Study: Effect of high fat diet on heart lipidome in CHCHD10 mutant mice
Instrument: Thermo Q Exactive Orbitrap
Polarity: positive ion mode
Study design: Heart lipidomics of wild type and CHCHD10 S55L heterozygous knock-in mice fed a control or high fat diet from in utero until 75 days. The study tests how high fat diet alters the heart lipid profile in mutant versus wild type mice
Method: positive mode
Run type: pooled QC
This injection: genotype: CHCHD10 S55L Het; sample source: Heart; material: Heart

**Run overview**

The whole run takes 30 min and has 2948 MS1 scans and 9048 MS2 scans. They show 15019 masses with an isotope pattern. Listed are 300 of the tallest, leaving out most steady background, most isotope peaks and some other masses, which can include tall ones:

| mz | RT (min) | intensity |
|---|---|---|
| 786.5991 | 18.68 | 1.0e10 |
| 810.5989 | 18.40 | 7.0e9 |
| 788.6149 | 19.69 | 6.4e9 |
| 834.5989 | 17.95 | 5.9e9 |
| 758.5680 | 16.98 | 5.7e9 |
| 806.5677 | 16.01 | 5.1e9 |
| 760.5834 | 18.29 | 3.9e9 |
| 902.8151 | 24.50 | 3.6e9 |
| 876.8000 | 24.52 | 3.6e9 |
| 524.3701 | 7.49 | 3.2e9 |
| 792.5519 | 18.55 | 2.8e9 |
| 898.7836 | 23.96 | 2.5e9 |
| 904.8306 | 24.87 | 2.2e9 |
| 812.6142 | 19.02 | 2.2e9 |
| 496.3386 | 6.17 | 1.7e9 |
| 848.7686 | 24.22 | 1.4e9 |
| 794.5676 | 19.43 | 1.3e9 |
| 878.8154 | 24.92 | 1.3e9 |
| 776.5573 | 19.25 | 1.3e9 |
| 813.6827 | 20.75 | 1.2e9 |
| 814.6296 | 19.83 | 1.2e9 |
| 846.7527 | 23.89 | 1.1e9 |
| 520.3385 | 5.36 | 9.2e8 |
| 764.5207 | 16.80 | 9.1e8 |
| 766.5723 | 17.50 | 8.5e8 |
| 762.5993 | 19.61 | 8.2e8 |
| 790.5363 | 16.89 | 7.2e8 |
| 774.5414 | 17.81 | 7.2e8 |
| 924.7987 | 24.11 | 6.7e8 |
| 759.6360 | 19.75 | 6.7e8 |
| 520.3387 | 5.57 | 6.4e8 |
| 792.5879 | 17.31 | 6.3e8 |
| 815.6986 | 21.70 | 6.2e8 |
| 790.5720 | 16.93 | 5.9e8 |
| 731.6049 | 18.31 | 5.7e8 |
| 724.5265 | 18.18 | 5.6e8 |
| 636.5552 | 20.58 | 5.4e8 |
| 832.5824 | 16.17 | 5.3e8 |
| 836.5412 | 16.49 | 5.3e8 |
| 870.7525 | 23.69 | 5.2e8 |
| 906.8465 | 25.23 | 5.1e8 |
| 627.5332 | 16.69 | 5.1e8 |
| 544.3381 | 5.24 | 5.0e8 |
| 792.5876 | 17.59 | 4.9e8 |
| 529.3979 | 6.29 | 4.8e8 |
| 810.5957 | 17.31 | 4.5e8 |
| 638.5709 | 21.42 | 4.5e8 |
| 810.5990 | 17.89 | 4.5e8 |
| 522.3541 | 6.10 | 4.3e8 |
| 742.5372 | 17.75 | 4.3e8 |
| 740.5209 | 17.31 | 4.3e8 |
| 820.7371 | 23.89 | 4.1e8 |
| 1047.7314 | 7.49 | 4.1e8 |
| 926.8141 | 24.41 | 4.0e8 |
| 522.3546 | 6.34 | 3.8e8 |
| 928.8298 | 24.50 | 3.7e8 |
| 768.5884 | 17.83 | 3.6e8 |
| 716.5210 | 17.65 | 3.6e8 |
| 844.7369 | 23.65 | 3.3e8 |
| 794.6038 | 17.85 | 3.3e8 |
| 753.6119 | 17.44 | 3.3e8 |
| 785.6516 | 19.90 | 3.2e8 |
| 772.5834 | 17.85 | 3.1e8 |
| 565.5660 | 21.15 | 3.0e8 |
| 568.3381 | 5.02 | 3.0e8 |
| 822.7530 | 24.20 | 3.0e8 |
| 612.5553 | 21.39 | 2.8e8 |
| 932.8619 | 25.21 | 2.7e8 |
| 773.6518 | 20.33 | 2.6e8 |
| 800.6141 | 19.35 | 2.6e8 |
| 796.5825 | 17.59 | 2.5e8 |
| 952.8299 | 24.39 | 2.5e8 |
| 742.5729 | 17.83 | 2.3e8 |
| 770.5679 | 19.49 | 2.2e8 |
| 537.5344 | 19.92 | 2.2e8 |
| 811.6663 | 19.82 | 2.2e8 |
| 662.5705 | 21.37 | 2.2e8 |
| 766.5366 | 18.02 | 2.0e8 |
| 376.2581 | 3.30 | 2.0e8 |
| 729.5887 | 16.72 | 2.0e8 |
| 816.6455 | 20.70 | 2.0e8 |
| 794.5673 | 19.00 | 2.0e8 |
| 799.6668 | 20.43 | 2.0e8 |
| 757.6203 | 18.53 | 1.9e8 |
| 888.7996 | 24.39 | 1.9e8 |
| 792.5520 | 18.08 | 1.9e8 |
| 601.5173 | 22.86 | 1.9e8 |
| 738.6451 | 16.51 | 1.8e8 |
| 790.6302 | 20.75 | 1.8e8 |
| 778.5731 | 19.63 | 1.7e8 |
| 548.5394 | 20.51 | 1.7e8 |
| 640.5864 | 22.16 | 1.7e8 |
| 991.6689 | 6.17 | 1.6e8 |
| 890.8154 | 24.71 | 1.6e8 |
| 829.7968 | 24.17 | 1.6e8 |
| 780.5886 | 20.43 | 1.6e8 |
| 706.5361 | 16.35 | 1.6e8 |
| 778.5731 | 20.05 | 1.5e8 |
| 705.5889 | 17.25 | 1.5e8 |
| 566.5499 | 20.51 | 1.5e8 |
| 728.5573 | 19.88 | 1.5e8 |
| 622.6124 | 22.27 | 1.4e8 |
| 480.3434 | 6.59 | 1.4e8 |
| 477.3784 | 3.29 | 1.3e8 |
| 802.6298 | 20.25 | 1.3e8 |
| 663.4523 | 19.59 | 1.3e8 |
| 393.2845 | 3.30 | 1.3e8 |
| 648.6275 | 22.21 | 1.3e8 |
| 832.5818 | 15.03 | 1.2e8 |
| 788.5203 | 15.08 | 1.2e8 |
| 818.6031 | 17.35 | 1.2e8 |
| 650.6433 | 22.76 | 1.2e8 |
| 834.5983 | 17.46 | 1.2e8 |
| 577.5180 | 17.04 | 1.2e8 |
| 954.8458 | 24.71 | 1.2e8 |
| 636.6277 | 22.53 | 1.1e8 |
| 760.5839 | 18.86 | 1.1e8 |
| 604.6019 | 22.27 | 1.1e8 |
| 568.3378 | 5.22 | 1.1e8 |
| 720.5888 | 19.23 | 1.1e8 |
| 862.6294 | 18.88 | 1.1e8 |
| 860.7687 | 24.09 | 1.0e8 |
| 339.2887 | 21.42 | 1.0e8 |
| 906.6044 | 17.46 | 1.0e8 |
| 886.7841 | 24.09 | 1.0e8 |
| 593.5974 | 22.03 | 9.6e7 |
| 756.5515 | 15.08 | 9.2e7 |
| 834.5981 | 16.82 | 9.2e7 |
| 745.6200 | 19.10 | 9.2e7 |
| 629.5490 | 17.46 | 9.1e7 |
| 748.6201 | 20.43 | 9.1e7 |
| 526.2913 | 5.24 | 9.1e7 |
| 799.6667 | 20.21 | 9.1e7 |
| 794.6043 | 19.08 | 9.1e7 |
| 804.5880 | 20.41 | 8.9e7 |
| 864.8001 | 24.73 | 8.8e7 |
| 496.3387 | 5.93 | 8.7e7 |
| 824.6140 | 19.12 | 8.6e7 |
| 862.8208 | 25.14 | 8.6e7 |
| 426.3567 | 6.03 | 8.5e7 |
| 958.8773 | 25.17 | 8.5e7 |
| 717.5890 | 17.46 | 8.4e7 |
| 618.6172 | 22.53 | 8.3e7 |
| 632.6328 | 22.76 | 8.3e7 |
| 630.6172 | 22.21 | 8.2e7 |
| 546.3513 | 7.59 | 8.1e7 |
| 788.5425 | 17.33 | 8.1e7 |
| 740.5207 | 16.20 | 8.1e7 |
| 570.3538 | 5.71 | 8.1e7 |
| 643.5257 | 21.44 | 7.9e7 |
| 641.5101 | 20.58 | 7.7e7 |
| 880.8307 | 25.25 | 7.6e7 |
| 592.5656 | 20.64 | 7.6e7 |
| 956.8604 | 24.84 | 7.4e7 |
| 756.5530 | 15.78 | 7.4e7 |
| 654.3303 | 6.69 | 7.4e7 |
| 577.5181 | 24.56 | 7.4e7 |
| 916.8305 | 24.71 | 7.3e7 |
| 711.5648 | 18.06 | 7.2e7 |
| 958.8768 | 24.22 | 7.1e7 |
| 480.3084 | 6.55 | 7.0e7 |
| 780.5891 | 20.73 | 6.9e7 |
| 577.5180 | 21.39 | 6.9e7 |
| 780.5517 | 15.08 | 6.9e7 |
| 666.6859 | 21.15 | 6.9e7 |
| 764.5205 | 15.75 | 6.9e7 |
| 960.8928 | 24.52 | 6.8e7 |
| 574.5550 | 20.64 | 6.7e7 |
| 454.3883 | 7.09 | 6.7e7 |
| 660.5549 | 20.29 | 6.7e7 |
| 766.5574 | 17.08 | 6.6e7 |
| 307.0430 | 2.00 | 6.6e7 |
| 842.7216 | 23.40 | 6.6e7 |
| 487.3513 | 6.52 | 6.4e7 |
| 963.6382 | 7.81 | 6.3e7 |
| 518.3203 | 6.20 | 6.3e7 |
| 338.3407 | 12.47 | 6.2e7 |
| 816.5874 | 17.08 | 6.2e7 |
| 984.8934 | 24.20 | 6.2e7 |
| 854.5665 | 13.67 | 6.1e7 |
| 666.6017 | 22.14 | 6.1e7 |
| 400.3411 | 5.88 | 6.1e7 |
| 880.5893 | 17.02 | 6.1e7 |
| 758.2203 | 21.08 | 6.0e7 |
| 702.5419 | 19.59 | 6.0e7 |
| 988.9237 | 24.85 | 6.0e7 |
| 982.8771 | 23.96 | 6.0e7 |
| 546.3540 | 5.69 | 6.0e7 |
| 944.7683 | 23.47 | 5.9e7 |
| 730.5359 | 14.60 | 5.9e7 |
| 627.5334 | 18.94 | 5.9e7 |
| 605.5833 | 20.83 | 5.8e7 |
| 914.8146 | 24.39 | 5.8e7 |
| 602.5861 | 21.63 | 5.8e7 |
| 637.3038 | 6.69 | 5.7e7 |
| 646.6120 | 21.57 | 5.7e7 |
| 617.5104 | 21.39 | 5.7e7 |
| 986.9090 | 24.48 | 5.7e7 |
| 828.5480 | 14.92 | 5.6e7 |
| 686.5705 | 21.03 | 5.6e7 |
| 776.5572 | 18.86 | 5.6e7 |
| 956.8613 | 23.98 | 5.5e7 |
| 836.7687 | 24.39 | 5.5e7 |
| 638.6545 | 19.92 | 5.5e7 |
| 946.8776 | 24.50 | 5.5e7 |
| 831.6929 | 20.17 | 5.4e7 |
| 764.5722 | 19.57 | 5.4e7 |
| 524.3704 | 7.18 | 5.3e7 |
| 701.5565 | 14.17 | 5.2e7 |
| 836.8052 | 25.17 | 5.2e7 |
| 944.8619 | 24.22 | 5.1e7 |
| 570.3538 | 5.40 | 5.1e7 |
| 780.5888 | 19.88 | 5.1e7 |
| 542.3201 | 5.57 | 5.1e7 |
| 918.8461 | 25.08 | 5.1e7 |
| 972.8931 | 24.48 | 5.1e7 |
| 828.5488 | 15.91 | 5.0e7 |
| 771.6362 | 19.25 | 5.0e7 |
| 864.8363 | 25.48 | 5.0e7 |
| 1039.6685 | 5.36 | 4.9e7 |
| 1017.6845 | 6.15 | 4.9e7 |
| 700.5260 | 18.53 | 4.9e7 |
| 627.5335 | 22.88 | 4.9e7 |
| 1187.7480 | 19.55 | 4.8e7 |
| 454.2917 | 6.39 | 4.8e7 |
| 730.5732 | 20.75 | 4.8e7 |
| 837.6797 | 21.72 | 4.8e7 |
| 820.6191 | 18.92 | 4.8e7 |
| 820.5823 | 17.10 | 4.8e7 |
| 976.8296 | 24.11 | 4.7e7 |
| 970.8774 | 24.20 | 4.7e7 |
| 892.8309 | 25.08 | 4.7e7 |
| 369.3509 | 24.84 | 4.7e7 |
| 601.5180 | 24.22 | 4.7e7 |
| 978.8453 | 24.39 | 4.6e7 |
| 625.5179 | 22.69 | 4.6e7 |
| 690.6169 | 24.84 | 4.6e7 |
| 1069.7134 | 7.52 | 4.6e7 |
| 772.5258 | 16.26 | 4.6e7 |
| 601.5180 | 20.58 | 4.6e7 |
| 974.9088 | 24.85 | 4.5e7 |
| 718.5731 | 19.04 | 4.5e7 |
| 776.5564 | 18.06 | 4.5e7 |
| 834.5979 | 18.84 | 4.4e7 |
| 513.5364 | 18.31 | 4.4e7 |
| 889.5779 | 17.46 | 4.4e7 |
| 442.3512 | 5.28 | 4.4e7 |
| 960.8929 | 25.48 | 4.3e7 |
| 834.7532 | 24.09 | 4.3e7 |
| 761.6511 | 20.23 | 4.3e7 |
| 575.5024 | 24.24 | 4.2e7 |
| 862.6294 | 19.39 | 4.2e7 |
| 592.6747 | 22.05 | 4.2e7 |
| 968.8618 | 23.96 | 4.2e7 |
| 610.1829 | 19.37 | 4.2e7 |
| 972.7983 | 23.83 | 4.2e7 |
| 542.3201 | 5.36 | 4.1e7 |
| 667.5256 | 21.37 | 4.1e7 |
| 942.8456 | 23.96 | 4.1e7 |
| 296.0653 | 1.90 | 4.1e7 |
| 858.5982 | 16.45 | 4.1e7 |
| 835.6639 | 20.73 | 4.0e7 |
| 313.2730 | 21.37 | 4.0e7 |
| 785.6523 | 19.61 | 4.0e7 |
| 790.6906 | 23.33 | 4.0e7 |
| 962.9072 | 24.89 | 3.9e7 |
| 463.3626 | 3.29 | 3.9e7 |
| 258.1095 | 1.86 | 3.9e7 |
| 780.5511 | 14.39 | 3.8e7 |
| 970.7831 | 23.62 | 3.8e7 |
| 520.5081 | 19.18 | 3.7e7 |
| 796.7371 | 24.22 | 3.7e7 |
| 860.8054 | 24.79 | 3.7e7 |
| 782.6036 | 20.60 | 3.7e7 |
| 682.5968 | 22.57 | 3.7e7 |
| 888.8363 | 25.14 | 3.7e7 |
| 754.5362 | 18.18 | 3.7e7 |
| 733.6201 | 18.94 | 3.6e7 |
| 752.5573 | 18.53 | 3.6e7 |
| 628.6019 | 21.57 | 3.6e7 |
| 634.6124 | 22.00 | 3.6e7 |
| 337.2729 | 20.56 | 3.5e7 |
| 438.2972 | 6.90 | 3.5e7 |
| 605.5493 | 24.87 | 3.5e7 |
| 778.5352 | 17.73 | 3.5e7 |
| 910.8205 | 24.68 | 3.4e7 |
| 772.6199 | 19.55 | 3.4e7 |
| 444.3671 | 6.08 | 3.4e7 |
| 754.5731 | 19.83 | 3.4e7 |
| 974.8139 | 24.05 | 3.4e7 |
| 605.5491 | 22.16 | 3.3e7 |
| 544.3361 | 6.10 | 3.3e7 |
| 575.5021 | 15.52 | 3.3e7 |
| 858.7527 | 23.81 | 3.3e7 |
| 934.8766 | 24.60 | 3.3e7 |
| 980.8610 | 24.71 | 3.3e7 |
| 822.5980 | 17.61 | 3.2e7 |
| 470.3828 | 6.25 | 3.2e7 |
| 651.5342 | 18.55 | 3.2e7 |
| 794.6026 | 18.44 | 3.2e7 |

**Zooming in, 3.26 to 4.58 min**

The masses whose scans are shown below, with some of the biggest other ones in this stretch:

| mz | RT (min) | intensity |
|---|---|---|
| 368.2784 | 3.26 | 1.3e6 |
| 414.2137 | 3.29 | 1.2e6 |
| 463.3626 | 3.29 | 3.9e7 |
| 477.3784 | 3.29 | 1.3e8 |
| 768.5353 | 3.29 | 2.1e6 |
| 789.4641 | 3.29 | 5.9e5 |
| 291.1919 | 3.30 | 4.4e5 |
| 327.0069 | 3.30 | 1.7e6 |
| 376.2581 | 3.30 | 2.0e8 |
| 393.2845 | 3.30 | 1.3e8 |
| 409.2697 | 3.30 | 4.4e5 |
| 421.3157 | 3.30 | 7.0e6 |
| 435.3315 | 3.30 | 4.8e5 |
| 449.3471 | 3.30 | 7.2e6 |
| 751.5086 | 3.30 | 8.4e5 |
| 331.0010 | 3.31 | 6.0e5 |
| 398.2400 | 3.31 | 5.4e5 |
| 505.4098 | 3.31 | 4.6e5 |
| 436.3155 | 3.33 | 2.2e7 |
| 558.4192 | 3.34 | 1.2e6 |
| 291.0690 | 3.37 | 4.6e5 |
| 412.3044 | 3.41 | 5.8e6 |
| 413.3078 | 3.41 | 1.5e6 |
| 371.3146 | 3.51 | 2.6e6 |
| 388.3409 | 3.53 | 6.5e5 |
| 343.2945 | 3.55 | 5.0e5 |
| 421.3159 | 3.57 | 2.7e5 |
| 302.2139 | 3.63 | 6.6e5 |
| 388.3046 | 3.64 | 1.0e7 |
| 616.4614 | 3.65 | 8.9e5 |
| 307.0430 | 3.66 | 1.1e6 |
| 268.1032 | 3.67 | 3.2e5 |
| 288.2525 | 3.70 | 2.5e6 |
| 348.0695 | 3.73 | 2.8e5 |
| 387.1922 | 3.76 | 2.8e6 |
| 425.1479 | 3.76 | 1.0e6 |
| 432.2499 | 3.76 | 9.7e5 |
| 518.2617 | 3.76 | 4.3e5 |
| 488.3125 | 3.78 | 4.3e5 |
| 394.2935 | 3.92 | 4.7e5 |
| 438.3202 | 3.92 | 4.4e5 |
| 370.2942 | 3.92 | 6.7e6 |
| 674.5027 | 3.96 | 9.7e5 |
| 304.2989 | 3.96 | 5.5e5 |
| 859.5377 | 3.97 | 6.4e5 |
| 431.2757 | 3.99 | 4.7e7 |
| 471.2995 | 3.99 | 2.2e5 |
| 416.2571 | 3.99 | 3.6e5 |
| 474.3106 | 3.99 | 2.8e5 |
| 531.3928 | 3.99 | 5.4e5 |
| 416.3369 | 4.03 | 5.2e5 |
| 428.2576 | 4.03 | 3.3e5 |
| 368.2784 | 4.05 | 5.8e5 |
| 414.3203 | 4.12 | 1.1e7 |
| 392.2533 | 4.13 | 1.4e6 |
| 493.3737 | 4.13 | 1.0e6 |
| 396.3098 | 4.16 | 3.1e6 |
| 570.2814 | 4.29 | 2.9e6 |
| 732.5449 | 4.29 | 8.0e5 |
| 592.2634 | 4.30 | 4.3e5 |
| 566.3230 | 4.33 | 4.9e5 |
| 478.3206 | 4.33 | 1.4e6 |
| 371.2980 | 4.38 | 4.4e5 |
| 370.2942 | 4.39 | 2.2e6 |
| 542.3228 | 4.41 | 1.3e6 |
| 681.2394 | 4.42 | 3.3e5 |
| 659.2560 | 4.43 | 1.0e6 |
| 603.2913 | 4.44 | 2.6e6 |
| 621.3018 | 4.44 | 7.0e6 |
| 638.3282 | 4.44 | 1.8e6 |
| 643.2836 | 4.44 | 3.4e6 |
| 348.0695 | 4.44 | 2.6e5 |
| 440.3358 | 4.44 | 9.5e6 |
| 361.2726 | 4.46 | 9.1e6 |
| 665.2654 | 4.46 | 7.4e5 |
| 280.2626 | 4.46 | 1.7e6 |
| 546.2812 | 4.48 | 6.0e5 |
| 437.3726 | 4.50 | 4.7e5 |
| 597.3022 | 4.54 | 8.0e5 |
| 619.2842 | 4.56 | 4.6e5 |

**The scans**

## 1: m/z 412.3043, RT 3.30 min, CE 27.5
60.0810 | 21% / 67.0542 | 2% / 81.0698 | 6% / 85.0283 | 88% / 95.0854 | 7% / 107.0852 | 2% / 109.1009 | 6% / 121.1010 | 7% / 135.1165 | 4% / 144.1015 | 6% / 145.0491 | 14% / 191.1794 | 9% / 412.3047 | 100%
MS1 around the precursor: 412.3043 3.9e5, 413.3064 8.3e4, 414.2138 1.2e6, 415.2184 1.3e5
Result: acylcarnitine; CAR 16:2;O; C23H41NO5; [M+H]+.
Fragment ions: 412.3047: C23H42NO5+ precursor | 191.1794: C14H23+ | 145.0491: C6H9O4+ | 144.1015: C7H14NO2+ | 135.1165: C10H15+ | 121.1010: C9H13+ | 109.1009: C8H13+ | 95.0854: C7H11+ | 85.0283: C4H5O2+ | 81.0698: C6H9+ | 60.0810: C3H10N+

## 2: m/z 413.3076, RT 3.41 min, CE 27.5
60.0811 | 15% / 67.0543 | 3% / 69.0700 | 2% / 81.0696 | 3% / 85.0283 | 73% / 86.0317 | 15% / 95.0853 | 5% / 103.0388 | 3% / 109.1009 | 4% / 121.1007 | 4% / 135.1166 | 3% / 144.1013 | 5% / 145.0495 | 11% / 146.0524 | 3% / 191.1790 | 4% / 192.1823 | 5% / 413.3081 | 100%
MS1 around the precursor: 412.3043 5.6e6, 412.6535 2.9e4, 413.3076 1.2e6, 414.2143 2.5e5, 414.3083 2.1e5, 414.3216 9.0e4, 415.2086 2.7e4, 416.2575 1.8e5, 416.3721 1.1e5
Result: Tentatively the lipid CAR 16:2;O (C23H41NO5, [M+H]+). What was isolated is the M+1 isotope of that ion.

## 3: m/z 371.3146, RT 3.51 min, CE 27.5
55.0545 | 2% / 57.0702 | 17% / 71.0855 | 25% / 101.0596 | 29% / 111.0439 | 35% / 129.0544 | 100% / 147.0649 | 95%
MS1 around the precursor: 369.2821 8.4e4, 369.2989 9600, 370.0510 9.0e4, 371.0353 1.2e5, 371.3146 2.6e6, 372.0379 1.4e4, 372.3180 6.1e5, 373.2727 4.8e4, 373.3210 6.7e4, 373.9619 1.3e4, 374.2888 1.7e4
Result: Di(2-ethylhexyl) adipate, C22H42O4, [M+H]+, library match (level 2). SMILES CCCCC(CC)COC(=O)CCCCC(=O)OCC(CC)CCCC. (Fatty Acyls).
Fragment ions: 147.0649: C6H11O4+ | 129.0544: C6H9O3+ | 111.0439: C6H7O2+ | 101.0596: C5H9O2+ | 71.0855: C5H11+ | 57.0702: C4H9+ | 55.0545: C4H7+

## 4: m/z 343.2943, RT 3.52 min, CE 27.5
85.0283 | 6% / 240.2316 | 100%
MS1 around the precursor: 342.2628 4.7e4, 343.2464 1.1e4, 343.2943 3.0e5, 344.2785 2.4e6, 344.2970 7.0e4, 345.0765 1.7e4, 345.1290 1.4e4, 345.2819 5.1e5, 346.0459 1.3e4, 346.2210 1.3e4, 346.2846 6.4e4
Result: Composition C19H39N2O3+; not identified further. Class: Carboxylic acids and derivatives.
Fragment ions: 240.2316: C15H30NO+ | 85.0283: C4H5O2+

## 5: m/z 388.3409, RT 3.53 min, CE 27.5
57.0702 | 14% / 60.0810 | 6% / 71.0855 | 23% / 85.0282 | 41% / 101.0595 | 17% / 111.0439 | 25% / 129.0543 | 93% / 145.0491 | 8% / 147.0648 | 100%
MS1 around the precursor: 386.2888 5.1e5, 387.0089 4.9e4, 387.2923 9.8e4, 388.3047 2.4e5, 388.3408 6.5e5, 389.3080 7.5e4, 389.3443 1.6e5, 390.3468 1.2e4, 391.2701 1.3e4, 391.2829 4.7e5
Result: Composition C22H46NO4+; not identified further. Class: Fatty Acyls.
Fragment ions: 147.0648: C6H11O4+ | 145.0491: C6H9O4+ | 129.0543: C6H9O3+ | 111.0439: C6H7O2+ | 101.0595: C5H9O2+ | 85.0282: C4H5O2+ | 71.0855: C5H11+ | 57.0702: C4H9+

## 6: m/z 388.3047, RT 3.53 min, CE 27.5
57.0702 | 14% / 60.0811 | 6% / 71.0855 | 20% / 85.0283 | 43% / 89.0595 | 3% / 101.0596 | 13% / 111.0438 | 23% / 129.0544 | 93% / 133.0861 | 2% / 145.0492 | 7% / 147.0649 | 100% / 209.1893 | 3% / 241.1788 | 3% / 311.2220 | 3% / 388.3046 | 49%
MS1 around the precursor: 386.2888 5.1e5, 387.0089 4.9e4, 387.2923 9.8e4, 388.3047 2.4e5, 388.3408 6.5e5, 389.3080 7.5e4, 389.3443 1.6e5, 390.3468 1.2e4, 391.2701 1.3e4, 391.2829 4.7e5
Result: Composition C21H42NO5+; not identified further.
Fragment ions: 388.3046: C21H42NO5+ precursor | 147.0649: C6H11O4+ | 145.0492: C6H9O4+ | 129.0544: C6H9O3+ | 111.0438: C6H7O2+ | 101.0596: C5H9O2+ | 85.0283: C4H5O2+ | 71.0855: C5H11+ | 60.0811: C3H10N+ | 57.0702: C4H9+

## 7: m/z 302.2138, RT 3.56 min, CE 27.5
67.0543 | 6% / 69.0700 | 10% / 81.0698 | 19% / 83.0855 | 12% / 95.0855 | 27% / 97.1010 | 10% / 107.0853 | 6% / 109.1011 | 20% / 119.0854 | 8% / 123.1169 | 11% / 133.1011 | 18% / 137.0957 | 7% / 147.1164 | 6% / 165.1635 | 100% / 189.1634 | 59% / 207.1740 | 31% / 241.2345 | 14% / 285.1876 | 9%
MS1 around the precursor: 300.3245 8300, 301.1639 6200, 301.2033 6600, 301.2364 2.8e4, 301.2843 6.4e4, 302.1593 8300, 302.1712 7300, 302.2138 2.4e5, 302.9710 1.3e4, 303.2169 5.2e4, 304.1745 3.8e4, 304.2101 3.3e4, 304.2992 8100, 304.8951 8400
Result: Best ion formula, uncertain: C16H32NO2S+.
Fragment ions: 285.1876: C16H29O2S+ (NH3 lost) | 207.1740: C14H23O+ | 189.1634: C14H21+ | 165.1635: C12H21+ | 147.1164: C11H15+ | 137.0957: C9H13O+ | 133.1011: C10H13+ | 123.1169: C9H15+ | 119.0854: C9H11+ | 109.1011: C8H13+ | 107.0853: C8H11+ | 97.1010: C7H13+ | 95.0855: C7H11+ | 83.0855: C6H11+ | 81.0698: C6H9+ | 69.0700: C5H9+ | 67.0543: C5H7+

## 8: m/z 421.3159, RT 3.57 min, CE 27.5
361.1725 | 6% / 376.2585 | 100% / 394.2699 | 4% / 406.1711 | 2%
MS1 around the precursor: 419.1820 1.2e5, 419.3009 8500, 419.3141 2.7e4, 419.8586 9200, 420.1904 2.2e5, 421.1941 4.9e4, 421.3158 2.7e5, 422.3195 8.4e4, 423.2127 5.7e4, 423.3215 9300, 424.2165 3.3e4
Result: Candidate ion formulas, none certain: C23H41N4O3+, score 0.28. Neutral losses: C2H7N to 376.2585.

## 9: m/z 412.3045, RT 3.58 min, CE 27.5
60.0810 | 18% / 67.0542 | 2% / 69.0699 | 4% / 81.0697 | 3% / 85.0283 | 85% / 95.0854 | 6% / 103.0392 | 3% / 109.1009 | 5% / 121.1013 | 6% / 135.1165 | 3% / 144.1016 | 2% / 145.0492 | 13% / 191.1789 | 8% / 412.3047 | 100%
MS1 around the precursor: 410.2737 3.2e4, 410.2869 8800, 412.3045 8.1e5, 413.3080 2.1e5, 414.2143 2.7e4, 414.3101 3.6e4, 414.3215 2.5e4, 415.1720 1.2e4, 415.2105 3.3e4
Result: [M+H]+ of CAR 16:2;O, C23H41NO5 (rule-based lipid annotation).
Fragment ions: 412.3047: C23H42NO5+ precursor | 191.1789: C14H23+ | 145.0492: C6H9O4+ | 121.1013: C9H13+ | 109.1009: C8H13+ | 95.0854: C7H11+ | 85.0283: C4H5O2+ | 81.0697: C6H9+ | 69.0699: C5H9+ | 60.0810: C3H10N+

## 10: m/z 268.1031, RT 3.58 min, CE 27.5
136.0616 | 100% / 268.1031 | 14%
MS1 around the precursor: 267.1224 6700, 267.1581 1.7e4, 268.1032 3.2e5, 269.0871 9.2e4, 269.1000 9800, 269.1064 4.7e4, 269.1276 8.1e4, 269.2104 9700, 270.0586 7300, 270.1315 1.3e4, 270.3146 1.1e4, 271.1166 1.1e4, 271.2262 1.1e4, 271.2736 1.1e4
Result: [M+H]+ of C10H13N5O4; a weak lead is Adenosine, Nc1ncnc2c1ncn2C1OC(CO)C(O)C1O or something close to it.
Fragment ions: 268.1031: C10H14N5O4+ precursor | 136.0616: C5H6N5+
Possible structures for C10H13N5O4 [M+H]+ (probability): 0.27 Adenosine, Nc1ncnc2c1ncn2C1OC(CO)C(O)C1O | 0.06 2-(hydroxymethyl)-5-(2-imino-1H-purin-9-yl)oxolane-3,4-diol, N=c1nc2c(c[nH]1)ncn2C1OC(CO)C(O)C1O | 0.03 2-(6-aminopurin-9-yl)-5-methoxyoxolane-3,4-diol, COC1OC(n2cnc3c(N)ncnc32)C(O)C1O | 0.64 other

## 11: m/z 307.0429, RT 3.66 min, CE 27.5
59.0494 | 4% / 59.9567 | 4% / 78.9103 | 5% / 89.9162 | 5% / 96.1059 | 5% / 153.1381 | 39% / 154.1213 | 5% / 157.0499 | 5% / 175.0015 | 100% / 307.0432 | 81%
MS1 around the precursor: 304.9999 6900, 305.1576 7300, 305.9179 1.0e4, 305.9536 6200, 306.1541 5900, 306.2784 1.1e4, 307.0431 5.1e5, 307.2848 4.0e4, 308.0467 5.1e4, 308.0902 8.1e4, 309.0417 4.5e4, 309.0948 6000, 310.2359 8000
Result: Neutral losses: C5H8O4 to 175.0015.

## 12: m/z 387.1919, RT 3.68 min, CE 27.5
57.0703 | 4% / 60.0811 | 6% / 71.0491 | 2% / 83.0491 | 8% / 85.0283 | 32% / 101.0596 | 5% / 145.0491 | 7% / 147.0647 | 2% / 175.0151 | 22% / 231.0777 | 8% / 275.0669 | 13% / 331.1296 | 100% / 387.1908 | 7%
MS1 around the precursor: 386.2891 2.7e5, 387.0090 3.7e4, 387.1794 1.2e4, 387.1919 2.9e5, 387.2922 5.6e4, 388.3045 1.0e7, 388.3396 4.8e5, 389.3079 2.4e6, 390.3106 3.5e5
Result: Best ion formula, uncertain: C21H27N2O5+.
Fragment ions: 387.1908: C21H27N2O5+ precursor | 331.1296: C17H19N2O5+ (C4H8 lost) | 275.0669: C13H11N2O5+ | 145.0491: C6H9O4+ | 101.0596: C5H9O2+ | 85.0283: C4H5O2+ | 83.0491: C5H7O+ | 60.0811: C3H10N+

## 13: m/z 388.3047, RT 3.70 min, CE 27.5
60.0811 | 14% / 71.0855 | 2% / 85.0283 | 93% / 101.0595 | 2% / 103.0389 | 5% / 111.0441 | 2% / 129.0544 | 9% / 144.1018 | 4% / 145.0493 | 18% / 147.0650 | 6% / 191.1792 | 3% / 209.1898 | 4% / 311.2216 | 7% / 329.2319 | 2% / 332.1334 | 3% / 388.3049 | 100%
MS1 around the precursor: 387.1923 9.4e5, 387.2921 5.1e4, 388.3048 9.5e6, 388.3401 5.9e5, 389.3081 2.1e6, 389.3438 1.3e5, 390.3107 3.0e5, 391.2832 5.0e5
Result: Lipid: CAR 14:0;O (C21H41NO5, [M+H]+). The places of the oxygens and of any double bond are not determined.
Fragment ions: 388.3049: C21H42NO5+ precursor | 311.2216: C18H31O4+ | 209.1898: C14H25O+ | 147.0650: C6H11O4+ | 145.0493: C6H9O4+ | 144.1018: C7H14NO2+ | 129.0544: C6H9O3+ | 103.0389: C4H7O3+ | 85.0283: C4H5O2+ | 60.0811: C3H10N+

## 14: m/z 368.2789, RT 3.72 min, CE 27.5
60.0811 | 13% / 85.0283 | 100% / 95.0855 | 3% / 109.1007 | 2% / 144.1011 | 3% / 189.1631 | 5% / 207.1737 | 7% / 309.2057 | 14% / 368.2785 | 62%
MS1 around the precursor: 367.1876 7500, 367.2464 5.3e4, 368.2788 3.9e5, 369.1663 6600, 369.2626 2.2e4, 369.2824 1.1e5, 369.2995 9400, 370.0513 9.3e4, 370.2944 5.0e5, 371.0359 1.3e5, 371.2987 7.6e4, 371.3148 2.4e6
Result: acylcarnitine; CAR 14:2; C21H37NO4; [M+H]+. Double-bond position and branching are not determined.
Fragment ions: 368.2785: C21H38NO4+ precursor | 309.2057: C18H29O4+ (C3H9N lost) | 207.1737: C14H23O+ | 189.1631: C14H21+ | 85.0283: C4H5O2+ | 60.0811: C3H10N+

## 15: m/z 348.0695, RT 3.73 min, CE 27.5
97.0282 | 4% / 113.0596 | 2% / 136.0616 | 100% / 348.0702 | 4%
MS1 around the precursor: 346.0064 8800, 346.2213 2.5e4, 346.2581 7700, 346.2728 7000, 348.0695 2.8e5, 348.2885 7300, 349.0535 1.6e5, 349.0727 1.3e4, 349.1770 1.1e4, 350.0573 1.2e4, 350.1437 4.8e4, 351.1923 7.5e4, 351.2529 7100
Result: [M+H]+ of C10H14N5O7P; a weak lead is adenosine 5'-monophosphate, Nc1ncnc2c1ncn2C1OC(COP(=O)(O)O)C(O)C1O or something close to it.
Fragment ions: 348.0702: C10H15N5O7P+ precursor | 136.0616: C5H6N5+ | 97.0282: C5H5O2+
Possible structures for C10H14N5O7P [M+H]+ (probability): 0.41 adenosine 5'-monophosphate, Nc1ncnc2c1ncn2C1OC(COP(=O)(O)O)C(O)C1O | 0.06 2'-Adenylic acid, Nc1ncnc2c1ncn2C1OC(CO)C(O)C1OP(=O)(O)O | 0.05 3'-AMP, Nc1ncnc2c1ncn2C1OC(CO)C(OP(=O)(O)O)C1O | 0.48 other

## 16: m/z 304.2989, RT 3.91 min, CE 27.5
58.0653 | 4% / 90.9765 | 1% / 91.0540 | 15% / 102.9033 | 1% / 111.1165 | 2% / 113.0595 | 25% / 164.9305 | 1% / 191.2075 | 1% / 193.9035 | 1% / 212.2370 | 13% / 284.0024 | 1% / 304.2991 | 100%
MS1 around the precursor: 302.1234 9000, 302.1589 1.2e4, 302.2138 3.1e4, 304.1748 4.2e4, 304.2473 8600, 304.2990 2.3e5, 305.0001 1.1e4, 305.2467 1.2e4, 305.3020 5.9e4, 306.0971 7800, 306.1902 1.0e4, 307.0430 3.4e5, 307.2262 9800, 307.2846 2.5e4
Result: [M]+ of C21H38N: Benzododecinium, CCCCCCCCCCCC[N+](C)(C)Cc1ccccc1, or an isomer much like it. Class: Benzene and substituted derivatives.
Fragment ions: 304.2991: C21H38N+ precursor | 212.2370: C14H30N+ (C7H8 lost) | 111.1165: C8H15+ | 91.0540: C7H7+ | 58.0653: C3H8N+

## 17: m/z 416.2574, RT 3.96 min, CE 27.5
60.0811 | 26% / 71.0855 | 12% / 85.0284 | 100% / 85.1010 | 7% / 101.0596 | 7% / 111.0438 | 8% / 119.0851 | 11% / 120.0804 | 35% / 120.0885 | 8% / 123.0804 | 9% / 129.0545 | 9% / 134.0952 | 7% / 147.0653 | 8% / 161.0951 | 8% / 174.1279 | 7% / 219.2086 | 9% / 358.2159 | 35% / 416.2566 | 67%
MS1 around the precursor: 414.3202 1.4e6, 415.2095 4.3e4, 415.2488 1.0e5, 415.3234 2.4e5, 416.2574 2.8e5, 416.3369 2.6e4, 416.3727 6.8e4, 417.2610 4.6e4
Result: Tentatively Metapristone, CC#CC1(O)CCC2C3CCC4=CC(=O)CCC4=C3C(c3ccc(NC)cc3)CC21C (C28H33NO2, [M+H]+). Class: Steroids and steroid derivatives. This scan alone may not settle the call.
Fragment ions: 416.2566: C28H34NO2+ precursor | 358.2159: C25H28NO+ (C3H6O lost) | 174.1279: C12H16N+ | 161.0951: C11H13O+ | 134.0952: C9H12N+ | 123.0804: C8H11O+ | 120.0804: C8H10N+ | 119.0851: C9H11+ | 111.0438: C6H7O2+ | 101.0596: C5H9O2+ | 85.1010: C6H13+ | 85.0284: C4H5O2+ | 71.0855: C5H11+ | 60.0811: C3H10N+
Possible structures for C28H33NO2 [M+H]+ (probability): 0.60 Metapristone, CC#CC1(O)CCC2C3CCC4=CC(=O)CCC4=C3C(c3ccc(NC)cc3)CC21C | 0.40 other

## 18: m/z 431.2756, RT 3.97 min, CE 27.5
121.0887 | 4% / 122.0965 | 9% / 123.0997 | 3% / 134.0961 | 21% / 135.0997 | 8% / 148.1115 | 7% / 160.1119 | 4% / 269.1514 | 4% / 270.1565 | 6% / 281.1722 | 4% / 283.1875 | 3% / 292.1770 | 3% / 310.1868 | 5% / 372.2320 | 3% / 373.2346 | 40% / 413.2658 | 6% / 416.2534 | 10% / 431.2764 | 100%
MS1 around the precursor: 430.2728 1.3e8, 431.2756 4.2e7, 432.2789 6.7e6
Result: Neutral losses: H2O to 413.2658. Fragments with one fitting formula: 160.1119 C11H14N+, 148.1115 C10H14N+, 134.0961 C9H12N+, 122.0965 C8H12N+.

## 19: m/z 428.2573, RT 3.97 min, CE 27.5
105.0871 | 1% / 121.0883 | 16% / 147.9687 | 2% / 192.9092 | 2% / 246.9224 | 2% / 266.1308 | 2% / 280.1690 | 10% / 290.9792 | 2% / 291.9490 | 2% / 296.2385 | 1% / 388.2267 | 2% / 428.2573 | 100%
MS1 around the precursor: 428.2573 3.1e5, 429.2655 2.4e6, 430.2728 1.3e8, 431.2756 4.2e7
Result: Best ion formula, uncertain: C29H34NO2+.
Fragment ions: 428.2573: C29H34NO2+ precursor | 388.2267: C26H30NO2+ (C3H4 lost) | 280.1690: C19H22NO+ | 121.0883: C8H11N+•
Possible structures for C29H34NO2 [M]+ (probability): 0.12 Umeclidinium, OC(c1ccccc1)(c1ccccc1)C12CC[N+](CCOCc3ccccc3)(CC1)CC2 | 0.88 other

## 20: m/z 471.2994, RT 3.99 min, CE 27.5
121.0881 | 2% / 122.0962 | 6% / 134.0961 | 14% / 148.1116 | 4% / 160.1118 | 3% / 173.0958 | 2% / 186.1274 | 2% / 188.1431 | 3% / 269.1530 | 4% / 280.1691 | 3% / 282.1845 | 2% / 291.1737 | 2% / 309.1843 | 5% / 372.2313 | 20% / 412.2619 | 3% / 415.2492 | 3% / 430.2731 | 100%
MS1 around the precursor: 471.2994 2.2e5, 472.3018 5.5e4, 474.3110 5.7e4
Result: Best ion formula, uncertain: C31H39N2O2+. Class: Steroids and steroid derivatives.
Fragment ions: 430.2731: C29H36NO2+ (C2H3N lost) | 372.2313: C26H30NO+ (C5H9NO lost) | 309.1843: C21H25O2+ | 269.1530: C18H21O2+ | 134.0961: C9H12N+ | 122.0962: C8H12N+

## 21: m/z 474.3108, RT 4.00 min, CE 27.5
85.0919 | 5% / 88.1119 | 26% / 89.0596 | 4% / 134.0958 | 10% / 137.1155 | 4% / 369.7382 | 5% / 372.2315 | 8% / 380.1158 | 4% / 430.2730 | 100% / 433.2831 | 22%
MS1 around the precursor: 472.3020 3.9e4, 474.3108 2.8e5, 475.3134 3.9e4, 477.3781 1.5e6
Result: Candidate ion formulas, none certain: C30H40N3O2+, score 0.67. Top candidate: [M+H]+ of C30H39N3O2. If C30H40N3O2+: fragment formulas: 433.2831 C28H37N2O2+, 430.2730 C29H36NO2+, 372.2315 C26H30NO+, 134.0958 C9H12N+, 88.1119 C5H14N+.

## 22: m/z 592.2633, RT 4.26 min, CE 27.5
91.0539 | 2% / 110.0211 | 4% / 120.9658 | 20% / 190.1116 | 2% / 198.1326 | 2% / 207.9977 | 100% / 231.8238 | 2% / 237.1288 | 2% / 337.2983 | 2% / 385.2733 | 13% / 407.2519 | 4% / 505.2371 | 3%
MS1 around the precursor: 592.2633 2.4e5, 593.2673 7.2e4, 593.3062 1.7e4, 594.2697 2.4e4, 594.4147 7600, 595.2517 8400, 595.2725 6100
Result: Tentatively the lipid LPS 22:6 (C28H44NO9P, [M+Na]+).
Fragment ions: 385.2733: C25H37O3+ | 207.9977: C3H8NNaO6P+

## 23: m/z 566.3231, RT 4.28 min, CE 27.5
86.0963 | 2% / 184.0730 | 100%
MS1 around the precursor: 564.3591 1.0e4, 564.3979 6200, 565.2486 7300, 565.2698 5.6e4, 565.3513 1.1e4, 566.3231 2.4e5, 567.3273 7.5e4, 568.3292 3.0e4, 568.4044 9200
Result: Candidate ion formulas, none certain: C30H49NO7P+, score 0.87. Top candidate: [M+H]+ of C30H48NO7P.

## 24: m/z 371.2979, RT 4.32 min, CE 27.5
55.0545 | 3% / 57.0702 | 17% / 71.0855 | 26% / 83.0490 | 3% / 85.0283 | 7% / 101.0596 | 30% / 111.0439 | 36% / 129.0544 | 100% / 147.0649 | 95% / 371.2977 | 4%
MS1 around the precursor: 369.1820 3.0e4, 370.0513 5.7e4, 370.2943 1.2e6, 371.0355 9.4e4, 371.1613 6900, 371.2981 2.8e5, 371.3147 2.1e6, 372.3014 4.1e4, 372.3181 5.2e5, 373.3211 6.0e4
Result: Tentatively the lipid CAR 14:1 (C21H40NO4, [M]+). What was isolated is the M+1 isotope of that ion. The spectrum may be mixed.

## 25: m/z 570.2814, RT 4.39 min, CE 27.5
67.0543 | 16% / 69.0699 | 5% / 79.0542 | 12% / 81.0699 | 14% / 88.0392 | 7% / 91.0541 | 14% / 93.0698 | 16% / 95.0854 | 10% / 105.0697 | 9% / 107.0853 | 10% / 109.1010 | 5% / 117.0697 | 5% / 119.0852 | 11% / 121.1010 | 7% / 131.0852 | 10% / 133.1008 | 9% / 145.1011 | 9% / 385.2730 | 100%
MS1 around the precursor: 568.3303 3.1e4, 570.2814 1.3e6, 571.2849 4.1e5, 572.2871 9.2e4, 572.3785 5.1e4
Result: Elutes with scan 22, and together they fit one molecule, C28H44NO9P, as [M+Na]+ there and [M+H]+ here. [M+H]+ of C28H44NO9P. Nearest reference: LPS 22:6; the fit is partial. (lysophosphatidylserine).
Fragment ions: 385.2730: C25H37O3+ | 145.1011: C11H13+ | 133.1008: C10H13+ | 131.0852: C10H11+ | 121.1010: C9H13+ | 119.0852: C9H11+ | 117.0697: C9H9+ | 109.1010: C8H13+ | 107.0853: C8H11+ | 105.0697: C8H9+ | 95.0854: C7H11+ | 93.0698: C7H9+ | 91.0541: C7H7+

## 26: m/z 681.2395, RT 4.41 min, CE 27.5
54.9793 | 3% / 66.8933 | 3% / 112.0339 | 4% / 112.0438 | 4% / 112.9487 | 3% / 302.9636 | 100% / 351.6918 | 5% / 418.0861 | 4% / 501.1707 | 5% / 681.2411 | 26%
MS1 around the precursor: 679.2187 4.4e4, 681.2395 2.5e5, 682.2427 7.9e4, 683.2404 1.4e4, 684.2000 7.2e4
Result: Composition C29H48KNaO12P+; not identified further. This ion alone may not settle the call.

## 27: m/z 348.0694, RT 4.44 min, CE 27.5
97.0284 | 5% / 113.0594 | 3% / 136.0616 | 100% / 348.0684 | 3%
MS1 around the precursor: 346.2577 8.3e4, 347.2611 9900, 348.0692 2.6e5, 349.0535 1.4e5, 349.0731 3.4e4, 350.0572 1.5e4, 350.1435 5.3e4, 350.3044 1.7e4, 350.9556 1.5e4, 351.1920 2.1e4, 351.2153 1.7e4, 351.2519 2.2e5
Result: Likely adenosine 5'-monophosphate, Nc1ncnc2c1ncn2C1OC(COP(=O)(O)O)C(O)C1O or a close isomer (C10H14N5O7P, [M+H]+). Class: Purine nucleotides.
Fragment ions: 348.0684: C10H15N5O7P+ precursor | 136.0616: C5H6N5+ | 97.0284: C5H5O2+
Possible structures for C10H14N5O7P [M+H]+ (probability): 0.40 adenosine 5'-monophosphate, Nc1ncnc2c1ncn2C1OC(COP(=O)(O)O)C(O)C1O | 0.03 3'-AMP, Nc1ncnc2c1ncn2C1OC(CO)C(OP(=O)(O)O)C1O | 0.57 other

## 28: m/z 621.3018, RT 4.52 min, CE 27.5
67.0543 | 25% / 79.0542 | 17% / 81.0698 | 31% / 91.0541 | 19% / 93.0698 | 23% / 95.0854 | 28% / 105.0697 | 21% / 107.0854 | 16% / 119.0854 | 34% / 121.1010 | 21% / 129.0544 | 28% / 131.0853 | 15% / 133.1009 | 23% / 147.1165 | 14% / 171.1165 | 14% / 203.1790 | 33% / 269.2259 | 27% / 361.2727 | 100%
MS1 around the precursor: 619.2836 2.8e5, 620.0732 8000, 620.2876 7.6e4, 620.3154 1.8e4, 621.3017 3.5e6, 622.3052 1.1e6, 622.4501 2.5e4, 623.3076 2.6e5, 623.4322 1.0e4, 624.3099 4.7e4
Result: Tentatively the lipid LPI 20:4 (C29H49O12P, [M+H]+).
Fragment ions: 361.2727: C23H37O3+ | 269.2259: C20H29+ | 203.1790: C15H23+ | 171.1165: C13H15+ | 147.1165: C11H15+ | 133.1009: C10H13+ | 131.0853: C10H11+ | 129.0544: C6H9O3+ | 121.1010: C9H13+ | 119.0854: C9H11+ | 107.0854: C8H11+ | 105.0697: C8H9+ | 95.0854: C7H11+ | 93.0698: C7H9+ | 91.0541: C7H7+ | 81.0698: C6H9+ | 79.0542: C6H7+ | 67.0543: C5H7+

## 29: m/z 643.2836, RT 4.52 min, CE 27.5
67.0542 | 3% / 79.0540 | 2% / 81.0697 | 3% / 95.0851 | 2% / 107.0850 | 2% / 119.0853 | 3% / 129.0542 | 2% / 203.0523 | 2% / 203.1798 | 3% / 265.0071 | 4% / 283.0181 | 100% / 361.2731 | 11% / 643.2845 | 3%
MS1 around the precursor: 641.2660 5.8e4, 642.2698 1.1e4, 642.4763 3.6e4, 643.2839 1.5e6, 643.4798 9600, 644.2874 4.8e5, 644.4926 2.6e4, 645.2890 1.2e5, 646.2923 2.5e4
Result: Comes out with scan 28, and the two masses fit one molecule, C29H49O12P, as [M+H]+ there and [M+Na]+ here. Likely the lipid LPI 20:4 (C29H49O12P, [M+Na]+).
Fragment ions: 643.2845: C29H49NaO12P+ precursor | 361.2731: C23H37O3+ | 283.0181: C6H13NaO9P+

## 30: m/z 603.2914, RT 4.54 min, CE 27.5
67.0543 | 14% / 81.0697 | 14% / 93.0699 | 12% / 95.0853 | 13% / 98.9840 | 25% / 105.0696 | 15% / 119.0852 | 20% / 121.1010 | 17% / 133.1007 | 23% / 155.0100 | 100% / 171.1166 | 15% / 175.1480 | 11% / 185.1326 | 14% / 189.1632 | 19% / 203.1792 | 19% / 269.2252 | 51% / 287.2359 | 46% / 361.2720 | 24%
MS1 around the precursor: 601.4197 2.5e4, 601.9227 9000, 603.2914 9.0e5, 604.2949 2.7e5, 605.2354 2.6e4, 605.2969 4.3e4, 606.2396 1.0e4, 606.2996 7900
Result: Elutes with scan 28, and the two masses fit one molecule, C29H49O12P, as [M+H]+ there and [M+H-H2O]+ here. The ion is then C29H48O11P+.
Fragment ions: 361.2720: C23H37O3+ | 287.2359: C20H31O+ | 269.2252: C20H29+ | 203.1792: C15H23+ | 189.1632: C14H21+ | 185.1326: C14H17+ | 175.1480: C13H19+ | 171.1166: C13H15+ | 155.0100: C3H8O5P+ | 133.1007: C10H13+ | 121.1010: C9H13+ | 119.0852: C9H11+ | 105.0696: C8H9+ | 98.9840: H4O4P+ | 95.0853: C7H11+ | 93.0699: C7H9+ | 81.0697: C6H9+ | 67.0543: C5H7+

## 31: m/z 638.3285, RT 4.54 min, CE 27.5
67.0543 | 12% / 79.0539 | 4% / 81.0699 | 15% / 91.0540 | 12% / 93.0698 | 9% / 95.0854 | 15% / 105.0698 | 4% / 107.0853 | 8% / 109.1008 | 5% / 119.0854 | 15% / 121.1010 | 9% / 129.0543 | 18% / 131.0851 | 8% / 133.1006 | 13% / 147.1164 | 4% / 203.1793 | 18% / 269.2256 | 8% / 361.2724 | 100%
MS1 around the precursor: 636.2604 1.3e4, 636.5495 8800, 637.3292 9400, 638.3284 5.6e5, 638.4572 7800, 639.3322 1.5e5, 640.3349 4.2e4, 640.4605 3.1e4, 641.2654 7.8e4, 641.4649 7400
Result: Comes out with scan 29, and together they fit one molecule, C29H49O12P, as [M+Na]+ there and [M+NH4]+ here. Likely the lipid LPI 20:4 (C29H49O12P, [M+NH4]+).
Fragment ions: 361.2724: C23H37O3+ | 269.2256: C20H29+ | 203.1793: C15H23+ | 147.1164: C11H15+ | 133.1006: C10H13+ | 131.0851: C10H11+ | 129.0543: C6H9O3+ | 121.1010: C9H13+ | 119.0854: C9H11+ | 109.1008: C8H13+ | 107.0853: C8H11+ | 95.0854: C7H11+ | 93.0698: C7H9+ | 91.0540: C7H7+ | 81.0699: C6H9+ | 79.0539: C6H7+ | 67.0543: C5H7+

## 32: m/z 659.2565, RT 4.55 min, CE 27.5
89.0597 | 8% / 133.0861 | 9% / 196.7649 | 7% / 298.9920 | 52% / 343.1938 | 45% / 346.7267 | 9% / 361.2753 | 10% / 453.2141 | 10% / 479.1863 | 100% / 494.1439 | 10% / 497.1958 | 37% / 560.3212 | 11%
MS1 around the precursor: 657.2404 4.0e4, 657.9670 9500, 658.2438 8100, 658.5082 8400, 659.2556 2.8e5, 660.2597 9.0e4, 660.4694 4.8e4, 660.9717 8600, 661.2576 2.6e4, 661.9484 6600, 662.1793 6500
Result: Appears at about the same time as scan 29, and the two masses fit one molecule, C29H49O12P, as [M+Na]+ there and [M+K]+ here. The ion is then C29H49KO12P+.

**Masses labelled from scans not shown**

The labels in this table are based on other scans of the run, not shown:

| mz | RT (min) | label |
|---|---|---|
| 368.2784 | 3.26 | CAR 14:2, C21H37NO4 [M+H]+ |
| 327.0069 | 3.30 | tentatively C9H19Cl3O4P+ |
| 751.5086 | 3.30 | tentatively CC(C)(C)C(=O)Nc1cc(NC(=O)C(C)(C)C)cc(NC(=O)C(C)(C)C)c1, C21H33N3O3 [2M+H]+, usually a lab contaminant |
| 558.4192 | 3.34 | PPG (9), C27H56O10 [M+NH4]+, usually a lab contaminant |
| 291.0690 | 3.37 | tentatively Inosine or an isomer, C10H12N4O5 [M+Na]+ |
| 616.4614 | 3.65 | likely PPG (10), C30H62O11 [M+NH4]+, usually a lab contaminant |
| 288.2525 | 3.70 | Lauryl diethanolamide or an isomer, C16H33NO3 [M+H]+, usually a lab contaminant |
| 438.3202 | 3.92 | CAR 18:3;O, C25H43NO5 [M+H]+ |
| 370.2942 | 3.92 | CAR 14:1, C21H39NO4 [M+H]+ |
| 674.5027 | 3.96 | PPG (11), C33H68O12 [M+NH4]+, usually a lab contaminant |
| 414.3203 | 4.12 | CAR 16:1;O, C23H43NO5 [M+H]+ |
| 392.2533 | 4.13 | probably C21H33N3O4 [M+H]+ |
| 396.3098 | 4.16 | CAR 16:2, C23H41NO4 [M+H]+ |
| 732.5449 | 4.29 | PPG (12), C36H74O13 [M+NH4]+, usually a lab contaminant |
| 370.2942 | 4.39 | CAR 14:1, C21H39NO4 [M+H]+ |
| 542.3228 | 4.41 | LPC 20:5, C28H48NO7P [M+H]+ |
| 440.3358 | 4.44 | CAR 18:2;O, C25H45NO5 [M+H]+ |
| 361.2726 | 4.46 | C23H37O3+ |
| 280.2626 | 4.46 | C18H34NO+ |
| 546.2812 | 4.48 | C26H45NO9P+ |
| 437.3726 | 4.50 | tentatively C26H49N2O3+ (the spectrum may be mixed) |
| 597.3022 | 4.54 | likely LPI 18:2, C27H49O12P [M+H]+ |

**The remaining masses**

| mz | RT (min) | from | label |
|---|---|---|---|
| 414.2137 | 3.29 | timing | probably [M+K]+ of the molecule that gives 751.5086 (C21H33N3O3), usually a lab contaminant |
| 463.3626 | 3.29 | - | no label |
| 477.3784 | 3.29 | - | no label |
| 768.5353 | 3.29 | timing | probably [2M+NH4]+ of the molecule that gives 751.5086 (C21H33N3O3), usually a lab contaminant |
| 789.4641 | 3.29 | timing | probably [2M+K]+ of the molecule that gives 751.5086 (C21H33N3O3), usually a lab contaminant |
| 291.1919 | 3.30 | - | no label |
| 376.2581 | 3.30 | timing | probably [M+H]+ of the molecule that gives 751.5086 (C21H33N3O3), usually a lab contaminant |
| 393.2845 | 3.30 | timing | probably [M+NH4]+ of the molecule that gives 751.5086 (C21H33N3O3), usually a lab contaminant |
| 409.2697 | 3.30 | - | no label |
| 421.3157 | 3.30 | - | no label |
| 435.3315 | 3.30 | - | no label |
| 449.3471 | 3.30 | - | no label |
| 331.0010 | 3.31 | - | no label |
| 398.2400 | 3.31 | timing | probably [M+Na]+ of the molecule that gives 751.5086 (C21H33N3O3), usually a lab contaminant |
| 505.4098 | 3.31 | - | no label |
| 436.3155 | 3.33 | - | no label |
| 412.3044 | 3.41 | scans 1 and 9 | CAR 16:2;O, C23H41NO5 [M+H]+ |
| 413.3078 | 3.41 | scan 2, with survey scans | probably an isotope peak of 412.3044 |
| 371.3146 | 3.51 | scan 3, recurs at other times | putatively Di(2-ethylhexyl) adipate, C22H42O4 [M+H]+, usually a lab contaminant (perhaps background, or a peak's tail) |
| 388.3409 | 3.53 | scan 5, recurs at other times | C22H46NO4+ (perhaps background, or a peak's tail) |
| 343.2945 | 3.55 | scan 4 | C19H39N2O3+ |
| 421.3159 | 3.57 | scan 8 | no label |
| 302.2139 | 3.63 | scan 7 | tentatively C16H32NO2S+ |
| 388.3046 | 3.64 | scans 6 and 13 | CAR 14:0;O, C21H41NO5 [M+H]+ |
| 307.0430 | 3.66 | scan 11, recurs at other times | no label (perhaps background, or a peak's tail) |
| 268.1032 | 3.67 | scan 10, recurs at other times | tentatively Adenosine or an isomer, C10H13N5O4 [M+H]+ (perhaps background, or a peak's tail) |
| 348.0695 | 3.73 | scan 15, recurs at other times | tentatively adenosine 5'-monophosphate or an isomer, C10H14N5O7P [M+H]+ (perhaps background, or a peak's tail) |
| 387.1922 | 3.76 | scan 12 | tentatively C21H27N2O5+ |
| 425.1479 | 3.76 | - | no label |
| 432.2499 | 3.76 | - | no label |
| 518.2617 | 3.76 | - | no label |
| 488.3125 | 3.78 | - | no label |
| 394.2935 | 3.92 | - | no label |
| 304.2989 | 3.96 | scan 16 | Benzododecinium or an isomer, C21H38N [M]+, usually a lab contaminant |
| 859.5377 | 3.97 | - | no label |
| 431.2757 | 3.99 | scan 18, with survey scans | probably an isotope peak of 430.2728 |
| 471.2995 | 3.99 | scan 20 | tentatively C31H39N2O2+ |
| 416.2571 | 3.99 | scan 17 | tentatively Metapristone, C28H33NO2 [M+H]+ |
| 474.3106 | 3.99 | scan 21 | no label |
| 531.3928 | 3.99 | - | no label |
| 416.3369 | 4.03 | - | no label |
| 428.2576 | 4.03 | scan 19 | tentatively C29H34NO2+ |
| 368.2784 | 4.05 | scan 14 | CAR 14:2, C21H37NO4 [M+H]+ |
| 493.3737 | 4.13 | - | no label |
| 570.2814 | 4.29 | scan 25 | tentatively LPS 22:6 or an isomer, C28H44NO9P [M+H]+ |
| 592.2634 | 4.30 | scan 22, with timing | probably [M+Na]+ of the molecule that gives 570.2814 (tentatively LPS 22:6 or an isomer) |
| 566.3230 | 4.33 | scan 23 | no label |
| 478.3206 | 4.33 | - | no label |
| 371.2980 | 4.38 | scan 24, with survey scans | probably an isotope peak of 370.2942 |
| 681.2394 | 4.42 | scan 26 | probably C29H48KNaO12P+ |
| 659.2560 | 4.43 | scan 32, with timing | probably [M+K]+ of the molecule that gives 643.2836 (likely LPI 20:4) |
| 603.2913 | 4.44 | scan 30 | tentatively C29H48O11P+ |
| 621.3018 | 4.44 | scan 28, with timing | probably [M+H]+ of the molecule that gives 643.2836 (likely LPI 20:4) |
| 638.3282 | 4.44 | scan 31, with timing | probably [M+NH4]+ of the molecule that gives 643.2836 (likely LPI 20:4) |
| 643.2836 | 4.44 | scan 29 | likely LPI 20:4, C29H49O12P [M+Na]+ |
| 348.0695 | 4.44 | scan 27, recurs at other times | likely adenosine 5'-monophosphate or an isomer, C10H14N5O7P [M+H]+ (perhaps background, or a peak's tail) |
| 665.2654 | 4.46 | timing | probably [M+2Na-H]+ of the molecule that gives 643.2836 (likely LPI 20:4) |
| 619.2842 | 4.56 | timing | probably [M+Na]+ of the molecule that gives 597.3022 (likely LPI 18:2) |

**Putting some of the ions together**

- At 3.30 min, 7 masses probably come from one molecule, tentatively CC(C)(C)C(=O)Nc1cc(NC(=O)C(C)(C)C)cc(NC(=O)C(C)(C)C)c1 (C21H33N3O3), usually a lab contaminant: 751.5086 [2M+H]+, 376.2581 [M+H]+, 398.2400 [M+Na]+, 393.2845 [M+NH4]+, 414.2137 [M+K]+, 768.5353 [2M+NH4]+ and 789.4641 [2M+K]+.
- At 4.29 min, 2 masses probably come from one molecule, tentatively LPS 22:6 or an isomer (C28H44NO9P): 570.2814 [M+H]+ and 592.2634 [M+Na]+.
- At 4.44 min, 5 masses probably come from one molecule, likely LPI 20:4 (C29H49O12P): 643.2836 [M+Na]+, 621.3018 [M+H]+, 638.3282 [M+NH4]+, 659.2560 [M+K]+ and 665.2654 [M+2Na-H]+.
- At 4.54 min, 2 masses probably come from one molecule, likely LPI 18:2 (C27H49O12P): 597.3022 [M+H]+ and 619.2842 [M+Na]+.